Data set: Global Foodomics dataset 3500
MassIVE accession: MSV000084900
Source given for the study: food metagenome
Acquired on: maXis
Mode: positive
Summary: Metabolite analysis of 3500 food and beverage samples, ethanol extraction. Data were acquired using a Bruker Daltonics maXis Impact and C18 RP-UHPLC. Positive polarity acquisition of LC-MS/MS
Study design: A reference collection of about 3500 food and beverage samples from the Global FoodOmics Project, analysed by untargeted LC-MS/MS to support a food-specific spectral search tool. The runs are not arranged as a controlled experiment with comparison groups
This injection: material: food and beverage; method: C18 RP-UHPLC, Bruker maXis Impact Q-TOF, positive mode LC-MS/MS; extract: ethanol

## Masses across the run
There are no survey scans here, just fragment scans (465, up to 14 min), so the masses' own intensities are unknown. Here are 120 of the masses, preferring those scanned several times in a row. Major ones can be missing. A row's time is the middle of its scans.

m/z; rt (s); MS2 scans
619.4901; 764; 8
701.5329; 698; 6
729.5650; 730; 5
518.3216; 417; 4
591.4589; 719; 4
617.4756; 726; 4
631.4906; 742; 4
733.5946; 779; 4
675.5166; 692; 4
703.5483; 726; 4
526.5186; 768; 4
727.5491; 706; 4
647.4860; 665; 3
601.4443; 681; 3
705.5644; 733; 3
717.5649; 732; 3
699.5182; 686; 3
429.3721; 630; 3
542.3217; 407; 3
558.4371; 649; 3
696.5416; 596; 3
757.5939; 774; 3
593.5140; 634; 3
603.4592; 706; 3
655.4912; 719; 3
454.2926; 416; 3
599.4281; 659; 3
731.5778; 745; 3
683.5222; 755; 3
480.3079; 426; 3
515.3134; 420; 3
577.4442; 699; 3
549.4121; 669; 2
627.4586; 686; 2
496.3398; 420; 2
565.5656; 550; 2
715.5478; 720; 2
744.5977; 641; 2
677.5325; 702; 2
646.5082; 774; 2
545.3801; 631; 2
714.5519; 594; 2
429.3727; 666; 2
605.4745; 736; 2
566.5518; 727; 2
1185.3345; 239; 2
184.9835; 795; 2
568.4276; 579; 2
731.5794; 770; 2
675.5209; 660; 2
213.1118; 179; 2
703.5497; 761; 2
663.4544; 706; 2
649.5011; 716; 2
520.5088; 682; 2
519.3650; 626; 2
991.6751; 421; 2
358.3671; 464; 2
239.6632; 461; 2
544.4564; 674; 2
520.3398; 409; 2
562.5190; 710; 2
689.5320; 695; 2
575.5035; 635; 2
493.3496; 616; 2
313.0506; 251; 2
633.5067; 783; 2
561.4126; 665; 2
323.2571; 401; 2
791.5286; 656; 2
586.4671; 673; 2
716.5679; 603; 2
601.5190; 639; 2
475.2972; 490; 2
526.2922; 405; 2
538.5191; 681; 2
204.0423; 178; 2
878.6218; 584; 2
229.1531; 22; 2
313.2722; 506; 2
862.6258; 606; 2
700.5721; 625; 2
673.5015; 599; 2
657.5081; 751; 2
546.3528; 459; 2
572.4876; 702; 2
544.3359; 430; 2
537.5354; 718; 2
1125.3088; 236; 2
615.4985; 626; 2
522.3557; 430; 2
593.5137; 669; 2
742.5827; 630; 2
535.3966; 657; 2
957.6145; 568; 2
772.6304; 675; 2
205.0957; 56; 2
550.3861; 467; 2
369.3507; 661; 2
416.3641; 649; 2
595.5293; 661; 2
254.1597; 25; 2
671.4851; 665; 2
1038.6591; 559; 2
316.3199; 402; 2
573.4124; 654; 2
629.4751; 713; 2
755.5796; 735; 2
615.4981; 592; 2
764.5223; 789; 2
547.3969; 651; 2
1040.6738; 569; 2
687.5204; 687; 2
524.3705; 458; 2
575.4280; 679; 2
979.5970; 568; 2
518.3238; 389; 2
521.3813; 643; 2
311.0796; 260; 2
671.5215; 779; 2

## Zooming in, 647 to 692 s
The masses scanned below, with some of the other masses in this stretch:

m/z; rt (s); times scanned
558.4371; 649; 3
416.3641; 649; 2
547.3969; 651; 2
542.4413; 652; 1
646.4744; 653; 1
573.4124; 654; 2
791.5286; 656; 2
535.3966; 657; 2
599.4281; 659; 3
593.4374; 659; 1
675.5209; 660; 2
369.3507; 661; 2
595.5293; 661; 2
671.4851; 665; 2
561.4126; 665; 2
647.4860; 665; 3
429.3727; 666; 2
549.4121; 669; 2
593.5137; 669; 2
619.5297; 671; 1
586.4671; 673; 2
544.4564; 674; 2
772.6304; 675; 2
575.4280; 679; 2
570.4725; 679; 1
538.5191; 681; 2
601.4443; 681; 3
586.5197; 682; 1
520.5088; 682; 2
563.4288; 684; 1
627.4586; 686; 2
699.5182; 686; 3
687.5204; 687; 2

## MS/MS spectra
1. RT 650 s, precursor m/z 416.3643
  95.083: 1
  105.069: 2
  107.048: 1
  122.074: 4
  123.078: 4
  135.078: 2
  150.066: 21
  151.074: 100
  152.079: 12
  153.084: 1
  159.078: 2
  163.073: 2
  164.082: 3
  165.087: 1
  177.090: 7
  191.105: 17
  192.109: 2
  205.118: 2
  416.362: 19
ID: Tentative formulas, best first: C24H51NO2P+ 0.11. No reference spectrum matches.

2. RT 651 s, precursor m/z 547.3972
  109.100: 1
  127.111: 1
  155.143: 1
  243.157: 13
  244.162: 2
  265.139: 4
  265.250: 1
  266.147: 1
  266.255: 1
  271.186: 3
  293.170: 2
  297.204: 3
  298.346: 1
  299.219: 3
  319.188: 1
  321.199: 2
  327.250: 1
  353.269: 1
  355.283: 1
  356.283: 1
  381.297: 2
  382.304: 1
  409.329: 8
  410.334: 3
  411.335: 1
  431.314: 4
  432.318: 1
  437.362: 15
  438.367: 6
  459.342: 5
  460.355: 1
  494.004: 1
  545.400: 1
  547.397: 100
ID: Composition C31H56NaO6+; not identified further.
Assigned peaks: 109.100 = C8H13+; 127.111 = C8H15O+; 155.143 = C10H19O+; 243.157 = C13H23O4+; 265.250 = C18H33O+; 297.204 = C17H29O4+; 299.219 = C17H31O4+; 321.199 = C17H30NaO4+; 355.283 = C21H39O4+; 381.297 = C23H41O4+; 409.329 = C25H45O4+; 547.397 = C31H56NaO6+ precursor

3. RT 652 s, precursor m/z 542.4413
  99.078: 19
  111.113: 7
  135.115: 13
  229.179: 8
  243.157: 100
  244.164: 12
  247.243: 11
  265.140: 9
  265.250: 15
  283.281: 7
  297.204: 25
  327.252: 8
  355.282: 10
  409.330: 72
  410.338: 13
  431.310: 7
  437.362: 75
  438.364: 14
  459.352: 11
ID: Composition C31H60NO6+; not identified further. Likely class: Glycerolipids.
Assigned peaks: 99.078 = C6H11O+; 135.115 = C10H15+; 229.179 = C13H25O3+; 243.157 = C13H23O4+; 265.140 = C15H21O4+; 265.250 = C18H33O+; 297.204 = C17H29O4+; 327.252 = C19H35O4+; 355.282 = C21H39O4+; 410.338 = C28H44NO+; 437.362 = C30H47NO+•

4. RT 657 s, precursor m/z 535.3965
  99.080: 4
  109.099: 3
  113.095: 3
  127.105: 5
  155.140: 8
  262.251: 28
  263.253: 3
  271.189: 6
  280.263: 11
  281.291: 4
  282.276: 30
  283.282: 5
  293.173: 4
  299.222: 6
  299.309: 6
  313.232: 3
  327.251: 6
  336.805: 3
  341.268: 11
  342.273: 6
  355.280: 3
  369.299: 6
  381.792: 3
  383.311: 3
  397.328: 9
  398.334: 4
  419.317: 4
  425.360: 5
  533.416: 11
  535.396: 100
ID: Composition C30H56NaO6+; not identified further. A better scan would help confirm this.

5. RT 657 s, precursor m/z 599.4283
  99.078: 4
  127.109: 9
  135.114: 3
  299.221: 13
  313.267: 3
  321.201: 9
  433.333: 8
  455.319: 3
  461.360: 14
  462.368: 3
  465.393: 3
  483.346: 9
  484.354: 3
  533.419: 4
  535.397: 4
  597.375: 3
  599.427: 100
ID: Ion formula probably C35H60NaO6+.
Assigned peaks: 299.221 = C17H31O4+; 461.360 = C29H49O4+; 462.368 = C29H50O4+•; 465.393 = C29H53O4+; 533.419 = C33H57O5+ (loss of C2H3NaO); 535.397 = C32H55O6+ (loss of C3H5Na); 599.427 = C35H60NaO6+ precursor

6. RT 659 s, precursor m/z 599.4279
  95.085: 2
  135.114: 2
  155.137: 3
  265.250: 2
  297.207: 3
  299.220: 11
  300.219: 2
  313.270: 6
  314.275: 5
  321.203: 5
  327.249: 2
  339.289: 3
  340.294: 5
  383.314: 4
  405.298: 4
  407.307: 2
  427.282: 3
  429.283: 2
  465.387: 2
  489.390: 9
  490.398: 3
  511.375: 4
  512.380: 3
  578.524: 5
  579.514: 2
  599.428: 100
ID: Ion formula probably C35H60NaO6+.
Assigned peaks: 95.085 = C7H11+; 299.220 = C17H31O4+; 313.270 = C19H37O3+; 339.289 = C21H39O3+; 383.314 = C23H43O4+; 405.298 = C25H41O4+; 407.307 = C23H44NaO4+; 599.428 = C35H60NaO6+ precursor

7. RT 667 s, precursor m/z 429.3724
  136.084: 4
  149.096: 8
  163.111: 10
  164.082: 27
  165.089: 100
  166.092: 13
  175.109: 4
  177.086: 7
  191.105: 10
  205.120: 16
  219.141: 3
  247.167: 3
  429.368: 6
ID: Ion C29H49O2+, likely [M+H]+ of C29H48O2; structure open.
Assigned peaks: 149.096 = C10H13O+; 163.111 = C11H15O+; 164.082 = C10H12O2+•; 165.089 = C10H13O2+; 191.105 = C12H15O2+; 205.120 = C13H17O2+; 429.368 = C29H49O2+ precursor

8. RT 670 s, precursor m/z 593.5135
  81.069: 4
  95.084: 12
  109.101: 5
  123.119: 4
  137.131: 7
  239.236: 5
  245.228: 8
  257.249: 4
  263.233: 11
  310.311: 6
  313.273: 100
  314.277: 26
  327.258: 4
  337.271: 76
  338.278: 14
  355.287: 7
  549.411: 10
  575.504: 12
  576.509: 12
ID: Ion formula probably C37H69O5+.
Assigned peaks: 81.069 = C6H9+; 95.084 = C7H11+; 109.101 = C8H13+; 137.131 = C10H17+; 239.236 = C16H31O+; 263.233 = C18H31O+; 313.273 = C19H37O3+; 337.271 = C21H37O3+; 576.509 = C37H68O4+•

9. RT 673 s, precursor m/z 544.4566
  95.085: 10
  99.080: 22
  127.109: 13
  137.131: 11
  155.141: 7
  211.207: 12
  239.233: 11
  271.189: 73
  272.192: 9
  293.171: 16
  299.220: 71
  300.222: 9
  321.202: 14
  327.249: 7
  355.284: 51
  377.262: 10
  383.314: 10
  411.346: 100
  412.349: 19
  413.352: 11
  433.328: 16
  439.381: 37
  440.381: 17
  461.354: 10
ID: Composition C31H62NO6+; not identified further. Likely class: Glycerolipids.
Assigned peaks: 95.085 = C7H11+; 99.080 = C6H11O+; 127.109 = C8H15O+; 137.131 = C10H17+; 155.141 = C10H19O+; 271.189 = C15H27O4+; 293.171 = C17H25O4+; 299.220 = C17H31O4+; 327.249 = C19H35O4+; 355.284 = C21H39O4+; 383.314 = C23H43O4+

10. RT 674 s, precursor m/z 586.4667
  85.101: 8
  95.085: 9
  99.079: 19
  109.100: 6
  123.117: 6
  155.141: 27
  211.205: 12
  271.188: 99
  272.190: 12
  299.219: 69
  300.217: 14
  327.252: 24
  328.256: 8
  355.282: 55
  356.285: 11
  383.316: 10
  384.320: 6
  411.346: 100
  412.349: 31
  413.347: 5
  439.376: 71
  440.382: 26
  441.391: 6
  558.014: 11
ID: Ion formula probably C33H64NO7+. Likely class: Glycerolipids. A better scan would help confirm this.
Assigned peaks: 85.101 = C6H13+; 95.085 = C7H11+; 99.079 = C6H11O+; 109.100 = C8H13+; 155.141 = C10H19O+; 211.205 = C14H27O+; 271.188 = C15H27O4+; 299.219 = C17H31O4+; 327.252 = C19H35O4+; 355.282 = C21H39O4+; 411.346 = C25H47O4+; 439.376 = C27H51O4+; 441.391 = C27H53O4+

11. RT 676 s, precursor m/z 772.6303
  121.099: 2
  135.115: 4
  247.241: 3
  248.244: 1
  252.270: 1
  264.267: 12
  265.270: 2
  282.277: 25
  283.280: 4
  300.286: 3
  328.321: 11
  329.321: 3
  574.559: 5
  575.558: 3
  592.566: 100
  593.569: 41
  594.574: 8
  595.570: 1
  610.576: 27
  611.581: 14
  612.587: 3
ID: Composition C44H86NO9+; not identified further.

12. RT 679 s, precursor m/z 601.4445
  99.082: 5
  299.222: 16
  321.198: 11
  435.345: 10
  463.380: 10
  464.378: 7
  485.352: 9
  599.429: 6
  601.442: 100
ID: Composition C35H62NaO6+; not identified further. A better scan would help confirm this.

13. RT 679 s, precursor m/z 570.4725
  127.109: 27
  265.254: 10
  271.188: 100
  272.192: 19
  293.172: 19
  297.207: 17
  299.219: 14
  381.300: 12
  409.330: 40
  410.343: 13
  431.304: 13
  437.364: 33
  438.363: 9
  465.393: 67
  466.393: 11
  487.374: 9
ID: Composition C33H64NO6+; not identified further.
Assigned peaks: 127.109 = C8H15O+; 271.188 = C15H27O4+; 293.172 = C17H25O4+; 297.207 = C20H27NO+•; 299.219 = C17H31O4+; 409.330 = C25H45O4+; 437.364 = C30H47NO+•

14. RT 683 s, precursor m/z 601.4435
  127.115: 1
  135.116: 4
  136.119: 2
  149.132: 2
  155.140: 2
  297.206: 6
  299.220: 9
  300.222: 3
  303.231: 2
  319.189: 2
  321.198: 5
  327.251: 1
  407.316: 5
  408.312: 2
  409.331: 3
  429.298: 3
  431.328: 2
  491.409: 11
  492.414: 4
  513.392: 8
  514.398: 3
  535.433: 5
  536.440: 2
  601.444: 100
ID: Low-mass fragments fit 149.132 C11H17+, 135.116 C10H15+. Formula: undetermined. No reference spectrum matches.

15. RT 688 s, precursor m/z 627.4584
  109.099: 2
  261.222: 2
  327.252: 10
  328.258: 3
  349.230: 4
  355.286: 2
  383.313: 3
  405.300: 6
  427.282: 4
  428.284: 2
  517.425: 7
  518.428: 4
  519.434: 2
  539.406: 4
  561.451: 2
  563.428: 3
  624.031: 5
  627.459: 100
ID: Ion C37H64NaO6+, likely [M+Na]+ of C37H64O6; structure open.
Assigned peaks: 109.099 = C8H13+; 327.252 = C19H35O4+; 349.230 = C19H34NaO4+; 383.313 = C23H43O4+; 428.284 = C25H41NaO4+•; 563.428 = C34H59O6+ (loss of C3H5Na); 627.459 = C37H64NaO6+ precursor

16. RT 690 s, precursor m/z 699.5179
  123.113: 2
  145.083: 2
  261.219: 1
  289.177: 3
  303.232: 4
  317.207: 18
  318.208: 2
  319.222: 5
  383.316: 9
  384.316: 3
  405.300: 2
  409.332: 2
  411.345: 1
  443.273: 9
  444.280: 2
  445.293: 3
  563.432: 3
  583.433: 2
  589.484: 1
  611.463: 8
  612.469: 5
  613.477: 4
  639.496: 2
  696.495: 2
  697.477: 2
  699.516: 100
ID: Ion formula probably C41H72NaO7+.
Assigned peaks: 261.219 = C18H29O+; 411.345 = C25H47O4+; 443.273 = C25H40NaO5+; 444.280 = C25H41NaO5+•; 445.293 = C27H41O5+; 583.433 = C35H60NaO5+; 639.496 = C41H67O5+; 699.516 = C41H72NaO7+ precursor

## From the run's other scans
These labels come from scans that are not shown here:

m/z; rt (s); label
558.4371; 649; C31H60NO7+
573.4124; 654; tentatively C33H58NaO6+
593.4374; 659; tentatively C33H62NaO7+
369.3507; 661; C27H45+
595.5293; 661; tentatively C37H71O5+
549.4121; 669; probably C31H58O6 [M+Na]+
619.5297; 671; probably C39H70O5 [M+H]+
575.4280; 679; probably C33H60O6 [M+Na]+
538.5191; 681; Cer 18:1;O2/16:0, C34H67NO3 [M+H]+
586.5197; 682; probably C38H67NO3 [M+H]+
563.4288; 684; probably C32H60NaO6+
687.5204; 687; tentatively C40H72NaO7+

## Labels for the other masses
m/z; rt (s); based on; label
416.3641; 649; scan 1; unassigned
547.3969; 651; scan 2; C31H56NaO6+
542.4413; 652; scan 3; C31H60NO6+
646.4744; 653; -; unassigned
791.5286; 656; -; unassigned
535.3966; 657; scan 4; probably C30H56NaO6+
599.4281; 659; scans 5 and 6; tentatively C35H60NaO6+
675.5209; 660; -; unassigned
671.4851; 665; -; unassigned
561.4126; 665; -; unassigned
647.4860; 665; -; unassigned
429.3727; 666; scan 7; probably C29H48O2 [M+H]+
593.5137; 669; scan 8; tentatively C37H69O5+
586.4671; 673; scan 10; tentatively C33H64NO7+
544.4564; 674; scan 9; C31H62NO6+
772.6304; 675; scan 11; probably C44H86NO9+
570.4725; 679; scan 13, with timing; probably [M+NH4]+ of the molecule that gives 575.4280 (C33H60O6)
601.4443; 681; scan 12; probably C35H62NaO6+
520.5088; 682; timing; probably [M+H-H2O]+ of the molecule that gives 538.5191 (Cer 18:1;O2/16:0)
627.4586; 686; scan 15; probably C37H64O6 [M+Na]+
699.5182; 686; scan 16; tentatively C41H72NaO7+

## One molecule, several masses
- At 679 s, 2 masses probably come from one molecule, C33H60O6: 575.4280 [M+Na]+ and 570.4725 [M+NH4]+.
- At 681 s, 2 masses probably come from one molecule, Cer 18:1;O2/16:0 (C34H67NO3): 538.5191 [M+H]+ and 520.5088 [M+H-H2O]+.